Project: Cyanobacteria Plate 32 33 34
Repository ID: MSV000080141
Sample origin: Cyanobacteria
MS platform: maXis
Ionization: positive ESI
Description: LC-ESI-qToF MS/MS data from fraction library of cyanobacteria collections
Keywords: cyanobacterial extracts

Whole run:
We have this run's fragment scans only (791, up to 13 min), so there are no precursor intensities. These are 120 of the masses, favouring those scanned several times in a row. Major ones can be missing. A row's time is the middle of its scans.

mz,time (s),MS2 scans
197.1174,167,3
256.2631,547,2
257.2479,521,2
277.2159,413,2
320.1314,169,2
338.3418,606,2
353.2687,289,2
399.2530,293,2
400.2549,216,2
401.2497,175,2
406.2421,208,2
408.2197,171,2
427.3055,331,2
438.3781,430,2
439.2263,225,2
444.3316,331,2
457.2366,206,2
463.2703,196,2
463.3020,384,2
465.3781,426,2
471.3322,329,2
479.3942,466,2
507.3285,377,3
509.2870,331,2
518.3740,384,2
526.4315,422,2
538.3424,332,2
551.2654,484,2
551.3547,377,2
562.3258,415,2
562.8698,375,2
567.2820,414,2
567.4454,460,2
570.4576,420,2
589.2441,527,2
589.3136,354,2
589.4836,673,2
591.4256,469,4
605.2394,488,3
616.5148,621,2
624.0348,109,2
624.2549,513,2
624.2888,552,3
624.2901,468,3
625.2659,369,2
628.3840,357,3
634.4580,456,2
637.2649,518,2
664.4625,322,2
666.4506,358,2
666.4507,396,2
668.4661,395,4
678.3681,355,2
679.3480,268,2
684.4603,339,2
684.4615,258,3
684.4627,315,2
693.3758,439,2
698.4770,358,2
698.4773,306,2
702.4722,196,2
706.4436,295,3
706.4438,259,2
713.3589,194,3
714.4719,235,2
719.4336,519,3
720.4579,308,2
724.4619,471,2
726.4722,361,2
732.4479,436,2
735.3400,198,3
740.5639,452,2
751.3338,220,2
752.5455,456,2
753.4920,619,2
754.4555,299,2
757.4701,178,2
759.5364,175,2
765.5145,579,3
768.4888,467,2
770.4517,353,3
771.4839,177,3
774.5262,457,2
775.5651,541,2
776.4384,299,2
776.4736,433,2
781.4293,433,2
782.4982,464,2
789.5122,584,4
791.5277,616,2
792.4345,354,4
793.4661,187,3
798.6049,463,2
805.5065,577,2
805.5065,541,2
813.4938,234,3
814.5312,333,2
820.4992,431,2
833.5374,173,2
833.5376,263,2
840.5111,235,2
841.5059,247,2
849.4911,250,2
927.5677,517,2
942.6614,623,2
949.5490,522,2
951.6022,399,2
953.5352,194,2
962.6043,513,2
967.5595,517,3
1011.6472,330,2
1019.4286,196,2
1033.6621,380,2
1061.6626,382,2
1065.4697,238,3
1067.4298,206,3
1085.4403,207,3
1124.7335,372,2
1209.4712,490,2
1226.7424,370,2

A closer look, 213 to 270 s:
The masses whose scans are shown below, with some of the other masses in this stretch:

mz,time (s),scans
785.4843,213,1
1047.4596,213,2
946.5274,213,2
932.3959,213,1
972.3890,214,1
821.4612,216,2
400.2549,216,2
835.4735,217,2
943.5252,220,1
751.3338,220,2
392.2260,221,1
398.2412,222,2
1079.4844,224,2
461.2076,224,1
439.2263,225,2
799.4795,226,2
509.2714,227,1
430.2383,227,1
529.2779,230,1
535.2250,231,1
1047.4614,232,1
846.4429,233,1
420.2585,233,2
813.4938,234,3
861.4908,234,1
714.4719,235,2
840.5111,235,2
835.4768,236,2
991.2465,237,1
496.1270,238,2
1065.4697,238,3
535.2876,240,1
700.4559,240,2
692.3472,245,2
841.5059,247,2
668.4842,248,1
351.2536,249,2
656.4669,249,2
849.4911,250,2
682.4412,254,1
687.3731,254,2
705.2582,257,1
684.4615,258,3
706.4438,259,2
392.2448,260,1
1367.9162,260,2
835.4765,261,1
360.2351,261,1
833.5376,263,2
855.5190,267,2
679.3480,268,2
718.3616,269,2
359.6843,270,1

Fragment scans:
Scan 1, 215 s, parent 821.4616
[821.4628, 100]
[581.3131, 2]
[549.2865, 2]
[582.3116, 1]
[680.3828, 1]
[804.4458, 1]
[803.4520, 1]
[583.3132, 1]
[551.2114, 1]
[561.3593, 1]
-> Likely formula C42H66N6O7S ([M+Na]+, ion C42H66N6NaO7S+). This ion alone may not settle the call. Estimated probability 0.80.
Peak assignments: 551.2114 = C31H35O7S+; 803.4520 = C42H64N6NaO6S+; 821.4628 = C42H66N6NaO7S+ precursor

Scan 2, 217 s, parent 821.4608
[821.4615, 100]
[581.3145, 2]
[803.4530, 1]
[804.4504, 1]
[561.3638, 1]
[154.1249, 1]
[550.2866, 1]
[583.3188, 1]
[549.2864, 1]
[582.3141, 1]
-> Likely formula C42H66N6O7S ([M+Na]+, ion C42H66N6NaO7S+). This ion alone may not settle the call. Estimated probability 0.80.
Peak assignments: 803.4530 = C42H64N6NaO6S+; 821.4615 = C42H66N6NaO7S+ precursor

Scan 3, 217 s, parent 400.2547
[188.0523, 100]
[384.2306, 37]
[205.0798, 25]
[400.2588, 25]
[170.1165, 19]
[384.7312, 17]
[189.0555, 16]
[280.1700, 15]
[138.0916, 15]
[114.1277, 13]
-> Low-mass fragments fit 138.0916 C8H12NO+, 114.1277 C7H16N+.

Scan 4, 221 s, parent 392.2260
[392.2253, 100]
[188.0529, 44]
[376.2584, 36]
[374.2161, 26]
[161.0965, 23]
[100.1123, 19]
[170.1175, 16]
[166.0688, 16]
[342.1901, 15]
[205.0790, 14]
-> Neutral losses: H2O to 374.2161. Low-mass fragments fit 100.1123 C6H14N+.

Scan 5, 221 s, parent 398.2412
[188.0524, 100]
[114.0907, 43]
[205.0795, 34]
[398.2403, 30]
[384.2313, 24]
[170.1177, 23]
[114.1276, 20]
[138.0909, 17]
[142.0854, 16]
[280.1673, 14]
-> Ion formula probably C21H33N3NaO3+. This ion alone may not settle the call.

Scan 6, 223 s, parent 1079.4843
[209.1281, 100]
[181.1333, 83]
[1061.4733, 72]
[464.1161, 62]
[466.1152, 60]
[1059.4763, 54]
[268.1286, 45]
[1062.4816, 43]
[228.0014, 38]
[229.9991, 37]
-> Neutral losses: H2O to 1061.4733, HF to 1059.4763.

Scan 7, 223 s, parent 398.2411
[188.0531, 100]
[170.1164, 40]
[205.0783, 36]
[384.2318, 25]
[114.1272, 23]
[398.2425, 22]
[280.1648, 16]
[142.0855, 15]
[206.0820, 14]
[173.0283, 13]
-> Ion formula probably C21H33N3NaO3+. This ion alone may not settle the call. Some main peaks are unassigned, so the spectrum may be mixed.

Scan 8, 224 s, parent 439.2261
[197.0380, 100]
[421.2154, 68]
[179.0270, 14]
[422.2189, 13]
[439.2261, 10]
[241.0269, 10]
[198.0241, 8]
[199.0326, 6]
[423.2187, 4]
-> Neutral losses: H2O to 421.2154. Tentative formulas, best first: C22H35N2O5S+, score 0.36.

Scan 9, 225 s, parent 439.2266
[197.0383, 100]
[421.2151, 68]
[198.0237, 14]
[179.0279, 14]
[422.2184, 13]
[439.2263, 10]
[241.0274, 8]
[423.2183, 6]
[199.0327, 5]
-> Neutral losses: H2O to 421.2151. Tentative formulas, best first: C22H35N2O5S+, score 0.36.

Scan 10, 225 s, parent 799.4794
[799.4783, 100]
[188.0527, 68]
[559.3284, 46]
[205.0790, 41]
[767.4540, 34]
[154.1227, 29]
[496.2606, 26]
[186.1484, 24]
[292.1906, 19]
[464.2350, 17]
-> Likely formula C42H66N6O7S ([M+H]+, ion C42H67N6O7S+). Estimated probability 0.86.
Peak assignments: 154.1227 = C9H16NO+; 186.1484 = C10H20NO2+; 188.0527 = C11H10NS+; 205.0790 = C11H13N2S+; 292.1906 = C17H26NO3+; 767.4540 = C41H63N6O6S+; 799.4783 = C42H67N6O7S+ precursor

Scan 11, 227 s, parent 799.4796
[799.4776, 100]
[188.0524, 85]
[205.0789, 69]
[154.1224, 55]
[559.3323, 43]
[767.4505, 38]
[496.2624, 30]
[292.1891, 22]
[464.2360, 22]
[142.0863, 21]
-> Likely formula C42H66N6O7S ([M+H]+, ion C42H67N6O7S+). Estimated probability 0.87.
Peak assignments: 142.0863 = C7H12NO2+; 154.1224 = C9H16NO+; 205.0789 = C11H13N2S+; 496.2624 = C28H38N3O3S+; 767.4505 = C41H63N6O6S+; 799.4776 = C42H67N6O7S+ precursor

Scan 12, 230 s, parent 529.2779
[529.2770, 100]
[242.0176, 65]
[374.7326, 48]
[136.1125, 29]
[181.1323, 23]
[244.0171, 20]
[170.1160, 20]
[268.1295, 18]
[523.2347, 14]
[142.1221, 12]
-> Low-mass fragments fit 136.1125 C9H14N+.

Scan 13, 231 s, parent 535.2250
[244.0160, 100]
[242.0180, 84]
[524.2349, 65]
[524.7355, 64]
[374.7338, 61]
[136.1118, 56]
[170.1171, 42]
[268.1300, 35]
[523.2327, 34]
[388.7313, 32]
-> Low-mass fragments fit 136.1118 C9H14N+.

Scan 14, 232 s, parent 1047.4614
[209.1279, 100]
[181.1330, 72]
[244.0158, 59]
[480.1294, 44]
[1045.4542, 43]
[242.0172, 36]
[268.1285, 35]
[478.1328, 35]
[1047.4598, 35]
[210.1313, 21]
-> No annotation.

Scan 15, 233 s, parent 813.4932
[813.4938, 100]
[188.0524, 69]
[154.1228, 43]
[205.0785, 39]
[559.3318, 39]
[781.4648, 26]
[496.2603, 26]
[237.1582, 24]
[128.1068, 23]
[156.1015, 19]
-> Likely formula C43H68N6O7S ([M+H]+, ion C43H69N6O7S+). Estimated probability 0.97. Likely class: Peptidomimetics.
Peak assignments: 128.1068 = C7H14NO+; 154.1228 = C9H16NO+; 156.1015 = C8H14NO2+; 205.0785 = C11H13N2S+; 781.4648 = C42H65N6O6S+; 813.4938 = C43H69N6O7S+ precursor
Chance of each structure for C43H68N6O7S [M+H]+: CCC(C)C(C(CC(=O)N1CCCC1C(OC)C(C)C(=O)NC(Cc1ccccc1)c1nccs1)OC)N(C)C(=O)C(NC(=O)C(C(C)C)N(C)C(C)=O)C(C)C (0.14); none of these (0.86)

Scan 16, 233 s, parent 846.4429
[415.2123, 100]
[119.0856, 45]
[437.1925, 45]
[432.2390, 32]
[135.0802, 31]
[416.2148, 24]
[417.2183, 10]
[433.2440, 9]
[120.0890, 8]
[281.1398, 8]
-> Ion formula probably C48H64NO12+. This ion alone may not settle the call. Estimated probability 0.69.
Peak assignments: 119.0856 = C9H11+; 135.0802 = C9H11O+; 281.1398 = C15H21O5+; 415.2123 = C24H31O6+; 432.2390 = C24H34NO6+; 437.1925 = C33H25O+

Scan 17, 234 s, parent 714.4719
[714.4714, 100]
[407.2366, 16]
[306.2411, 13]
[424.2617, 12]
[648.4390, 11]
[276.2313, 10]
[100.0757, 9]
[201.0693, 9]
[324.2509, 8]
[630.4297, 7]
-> Unknown.

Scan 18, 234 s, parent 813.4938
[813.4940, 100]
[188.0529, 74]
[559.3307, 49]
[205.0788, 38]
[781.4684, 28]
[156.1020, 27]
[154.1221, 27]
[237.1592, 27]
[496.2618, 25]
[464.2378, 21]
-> [M+H]+ of C43H68N6O7S; a weak lead is CCC(C)C(C(CC(=O)N1CCCC1C(OC)C(C)C(=O)NC(Cc1ccccc1)c1nccs1)OC)N(C)C(=O)C(NC(=O)C(C(C)C)N(C)C(C)=O)C(C)C or something close to it. Estimated probability 0.50. Likely class: Peptidomimetics.
Peak assignments: 154.1221 = C9H16NO+; 156.1020 = C8H14NO2+; 188.0529 = C11H10NS+; 205.0788 = C11H13N2S+; 237.1592 = C13H21N2O2+; 781.4684 = C42H65N6O6S+; 813.4940 = C43H69N6O7S+ precursor
Chance of each structure for C43H68N6O7S [M+H]+: CCC(C)C(C(CC(=O)N1CCCC1C(OC)C(C)C(=O)NC(Cc1ccccc1)c1nccs1)OC)N(C)C(=O)C(NC(=O)C(C(C)C)N(C)C(C)=O)C(C)C (0.14); none of these (0.86)

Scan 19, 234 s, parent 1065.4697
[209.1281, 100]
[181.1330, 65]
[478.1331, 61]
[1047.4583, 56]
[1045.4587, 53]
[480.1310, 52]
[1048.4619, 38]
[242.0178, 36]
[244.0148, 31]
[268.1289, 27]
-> Neutral losses: H2O to 1047.4583, HF to 1045.4587.

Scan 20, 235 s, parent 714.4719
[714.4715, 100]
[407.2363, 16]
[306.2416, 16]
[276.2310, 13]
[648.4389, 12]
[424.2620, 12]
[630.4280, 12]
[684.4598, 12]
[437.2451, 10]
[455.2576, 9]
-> Neutral losses: CH2O to 684.4598. Tentative formulas, best first: C38H69NO9P+, score 0.73. Top candidate: [M+H]+ of C38H68NO9P. If C38H69NO9P+: assigned product ions: 684.4598 C37H67NO8P+, 648.4389 C37H63NO6P+, 630.4280 C37H61NO5P+, 455.2576 C24H40O6P+, 437.2451 C24H38O5P+, 424.2620 C23H39NO4P+, 407.2363 C23H36O4P+, 306.2416 C19H32NO2+, 276.2310 C18H30NO+.

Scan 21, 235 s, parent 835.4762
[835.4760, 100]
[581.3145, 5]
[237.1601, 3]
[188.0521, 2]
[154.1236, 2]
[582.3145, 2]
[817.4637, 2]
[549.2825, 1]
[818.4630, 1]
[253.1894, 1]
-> Elutes with scan 18, and the two masses fit one molecule, C43H68N6O7S, as [M+H]+ there and [M+Na]+ here. That would make the ion C43H68N6NaO7S+.
Peak assignments: 154.1236 = C9H16NO+; 817.4637 = C43H66N6NaO6S+; 835.4760 = C43H68N6NaO7S+ precursor

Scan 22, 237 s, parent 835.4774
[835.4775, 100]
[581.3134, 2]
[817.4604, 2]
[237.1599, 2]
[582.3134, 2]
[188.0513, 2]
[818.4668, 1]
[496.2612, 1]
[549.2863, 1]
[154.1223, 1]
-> Comes out with scan 18, and together they fit one molecule, C43H68N6O7S, as [M+H]+ there and [M+Na]+ here. That would make the ion C43H68N6NaO7S+.
Peak assignments: 154.1223 = C9H16NO+; 817.4604 = C43H66N6NaO6S+; 835.4775 = C43H68N6NaO7S+ precursor

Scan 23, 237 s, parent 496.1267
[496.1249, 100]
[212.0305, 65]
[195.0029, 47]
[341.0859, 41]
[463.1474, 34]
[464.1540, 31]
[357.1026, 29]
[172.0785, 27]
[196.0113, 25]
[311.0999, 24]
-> No confident match or formula.

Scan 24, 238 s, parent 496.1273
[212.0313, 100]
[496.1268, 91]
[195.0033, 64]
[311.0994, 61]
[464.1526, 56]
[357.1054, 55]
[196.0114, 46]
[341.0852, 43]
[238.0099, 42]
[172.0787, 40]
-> Unknown.

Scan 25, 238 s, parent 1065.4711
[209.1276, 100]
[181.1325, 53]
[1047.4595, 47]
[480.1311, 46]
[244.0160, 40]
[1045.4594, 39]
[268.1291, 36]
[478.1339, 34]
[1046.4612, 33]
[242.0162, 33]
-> Neutral losses: H2O to 1047.4595, HF to 1045.4594.

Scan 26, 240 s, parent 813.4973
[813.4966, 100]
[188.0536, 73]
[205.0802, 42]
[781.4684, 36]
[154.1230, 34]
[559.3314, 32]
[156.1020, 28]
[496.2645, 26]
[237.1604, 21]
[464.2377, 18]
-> [M+H]+ of C43H68N6O7S; a weak lead is CCC(C)C(C(CC(=O)N1CCCC1C(OC)C(C)C(=O)NC(Cc1ccccc1)c1nccs1)OC)N(C)C(=O)C(NC(=O)C(C(C)C)N(C)C(C)=O)C(C)C or something close to it. Estimated probability 0.50. Likely class: Peptidomimetics.
Peak assignments: 154.1230 = C9H16NO+; 156.1020 = C8H14NO2+; 188.0536 = C11H10NS+; 205.0802 = C11H13N2S+; 237.1604 = C13H21N2O2+; 496.2645 = C28H38N3O3S+; 781.4684 = C42H65N6O6S+; 813.4966 = C43H69N6O7S+ precursor
Chance of each structure for C43H68N6O7S [M+H]+: CCC(C)C(C(CC(=O)N1CCCC1C(OC)C(C)C(=O)NC(Cc1ccccc1)c1nccs1)OC)N(C)C(=O)C(NC(=O)C(C(C)C)N(C)C(C)=O)C(C)C (0.14); none of these (0.86)

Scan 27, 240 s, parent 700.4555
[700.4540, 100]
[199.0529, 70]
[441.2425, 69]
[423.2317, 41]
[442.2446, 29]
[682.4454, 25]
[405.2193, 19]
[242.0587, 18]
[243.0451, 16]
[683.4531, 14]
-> Neutral losses: H2O to 682.4454. Tentative formulas, best first: C36H66N3O8S+, score 0.11.

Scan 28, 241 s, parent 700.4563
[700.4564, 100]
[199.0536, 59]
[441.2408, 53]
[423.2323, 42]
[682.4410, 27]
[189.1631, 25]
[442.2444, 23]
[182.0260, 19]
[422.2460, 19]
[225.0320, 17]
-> No confident match or formula.

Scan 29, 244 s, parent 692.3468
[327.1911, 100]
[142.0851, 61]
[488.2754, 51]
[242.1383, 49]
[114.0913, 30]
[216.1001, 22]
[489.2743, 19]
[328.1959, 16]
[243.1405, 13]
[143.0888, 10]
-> Ion formula probably C37H50N5O6S+. This ion alone may not settle the call. Estimated probability 0.72.
Peak assignments: 114.0913 = C6H12NO+; 327.1911 = C16H27N2O5+

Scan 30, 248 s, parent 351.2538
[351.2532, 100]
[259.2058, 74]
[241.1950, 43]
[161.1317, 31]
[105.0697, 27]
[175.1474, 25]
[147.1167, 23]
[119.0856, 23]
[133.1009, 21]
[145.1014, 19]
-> Probably MG 18:4, C21H34O4, as [M+H]+. Estimated probability 0.71.
Peak assignments: 105.0697 = C8H9+; 119.0856 = C9H11+; 133.1009 = C10H13+; 145.1014 = C11H13+; 147.1167 = C11H15+; 161.1317 = C12H17+; 175.1474 = C13H19+; 241.1950 = C18H25+; 259.2058 = C18H27O+; 351.2532 = C21H35O4+ precursor

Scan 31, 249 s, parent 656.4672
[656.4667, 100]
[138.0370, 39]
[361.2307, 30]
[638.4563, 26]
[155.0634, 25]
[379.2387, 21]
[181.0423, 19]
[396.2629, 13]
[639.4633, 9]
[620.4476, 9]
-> Neutral losses: H2O to 638.4563, 2 H2O to 620.4476.

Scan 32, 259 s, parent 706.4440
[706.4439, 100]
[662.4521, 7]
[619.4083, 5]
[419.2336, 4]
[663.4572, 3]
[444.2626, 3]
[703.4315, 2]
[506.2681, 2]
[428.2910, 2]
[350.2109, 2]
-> Neutral losses: CO2 to 662.4521. Tentative formulas, best first: C39H65NO8P+, score 0.13.

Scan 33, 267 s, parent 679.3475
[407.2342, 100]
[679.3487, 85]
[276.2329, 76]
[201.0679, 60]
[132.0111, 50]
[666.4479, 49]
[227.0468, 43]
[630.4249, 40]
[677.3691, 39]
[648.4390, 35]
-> No annotation.

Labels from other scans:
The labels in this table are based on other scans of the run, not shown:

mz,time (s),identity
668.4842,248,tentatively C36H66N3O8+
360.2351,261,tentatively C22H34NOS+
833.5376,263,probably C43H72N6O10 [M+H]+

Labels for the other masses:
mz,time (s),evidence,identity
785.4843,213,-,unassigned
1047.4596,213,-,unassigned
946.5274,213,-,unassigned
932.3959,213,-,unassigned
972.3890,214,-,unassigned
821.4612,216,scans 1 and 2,probably C42H66N6O7S [M+Na]+
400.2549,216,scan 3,unassigned
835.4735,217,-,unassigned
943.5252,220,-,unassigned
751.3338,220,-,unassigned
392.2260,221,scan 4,unassigned
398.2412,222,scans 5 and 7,tentatively C21H33N3NaO3+
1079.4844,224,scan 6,unassigned
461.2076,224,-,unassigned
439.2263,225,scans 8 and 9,unassigned
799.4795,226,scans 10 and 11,probably C42H66N6O7S [M+H]+
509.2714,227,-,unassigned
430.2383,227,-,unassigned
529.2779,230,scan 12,unassigned
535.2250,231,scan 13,unassigned
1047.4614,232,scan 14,unassigned
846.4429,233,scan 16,tentatively C48H64NO12+
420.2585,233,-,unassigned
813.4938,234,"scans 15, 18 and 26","tentatively CCC(C)C(C(CC(=O)N1CCCC1C(OC)C(C)C(=O)NC(Cc1ccccc1)c1nccs1)OC)N(C)C(=O)C(NC(=O)C(C(C)C)N(C)C(C)=O)C(C)C or an isomer, C43H68N6O7S [M+H]+"
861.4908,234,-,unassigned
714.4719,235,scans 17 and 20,unassigned
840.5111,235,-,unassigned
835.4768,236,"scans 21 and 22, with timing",probably [M+Na]+ of the molecule that gives 813.4938 (C43H68N6O7S)
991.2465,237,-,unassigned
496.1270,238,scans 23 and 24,unassigned
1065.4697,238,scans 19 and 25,unassigned
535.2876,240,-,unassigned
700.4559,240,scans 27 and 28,unassigned
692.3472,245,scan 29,tentatively C37H50N5O6S+
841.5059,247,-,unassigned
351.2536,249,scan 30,"likely MG 18:4, C21H34O4 [M+H]+"
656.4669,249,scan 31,unassigned
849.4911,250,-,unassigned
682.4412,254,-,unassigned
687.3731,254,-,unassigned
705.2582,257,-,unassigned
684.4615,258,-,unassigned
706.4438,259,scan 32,unassigned
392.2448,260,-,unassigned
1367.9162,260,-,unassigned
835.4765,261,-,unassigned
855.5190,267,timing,probably [M+Na]+ of the molecule that gives 833.5376 (C43H72N6O10)
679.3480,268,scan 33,unassigned
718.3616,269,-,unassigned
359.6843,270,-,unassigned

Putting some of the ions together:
- At 234 s, 2 masses probably come from one molecule, tentatively CCC(C)C(C(CC(=O)N1CCCC1C(OC)C(C)C(=O)NC(Cc1ccccc1)c1nccs1)OC)N(C)C(=O)C(NC(=O)C(C(C)C)N(C)C(C)=O)C(C)C or an isomer (C43H68N6O7S): 813.4938 [M+H]+ and 835.4768 [M+Na]+.
- At 263 s, 2 masses probably come from one molecule, C43H72N6O10: 833.5376 [M+H]+ and 855.5190 [M+Na]+.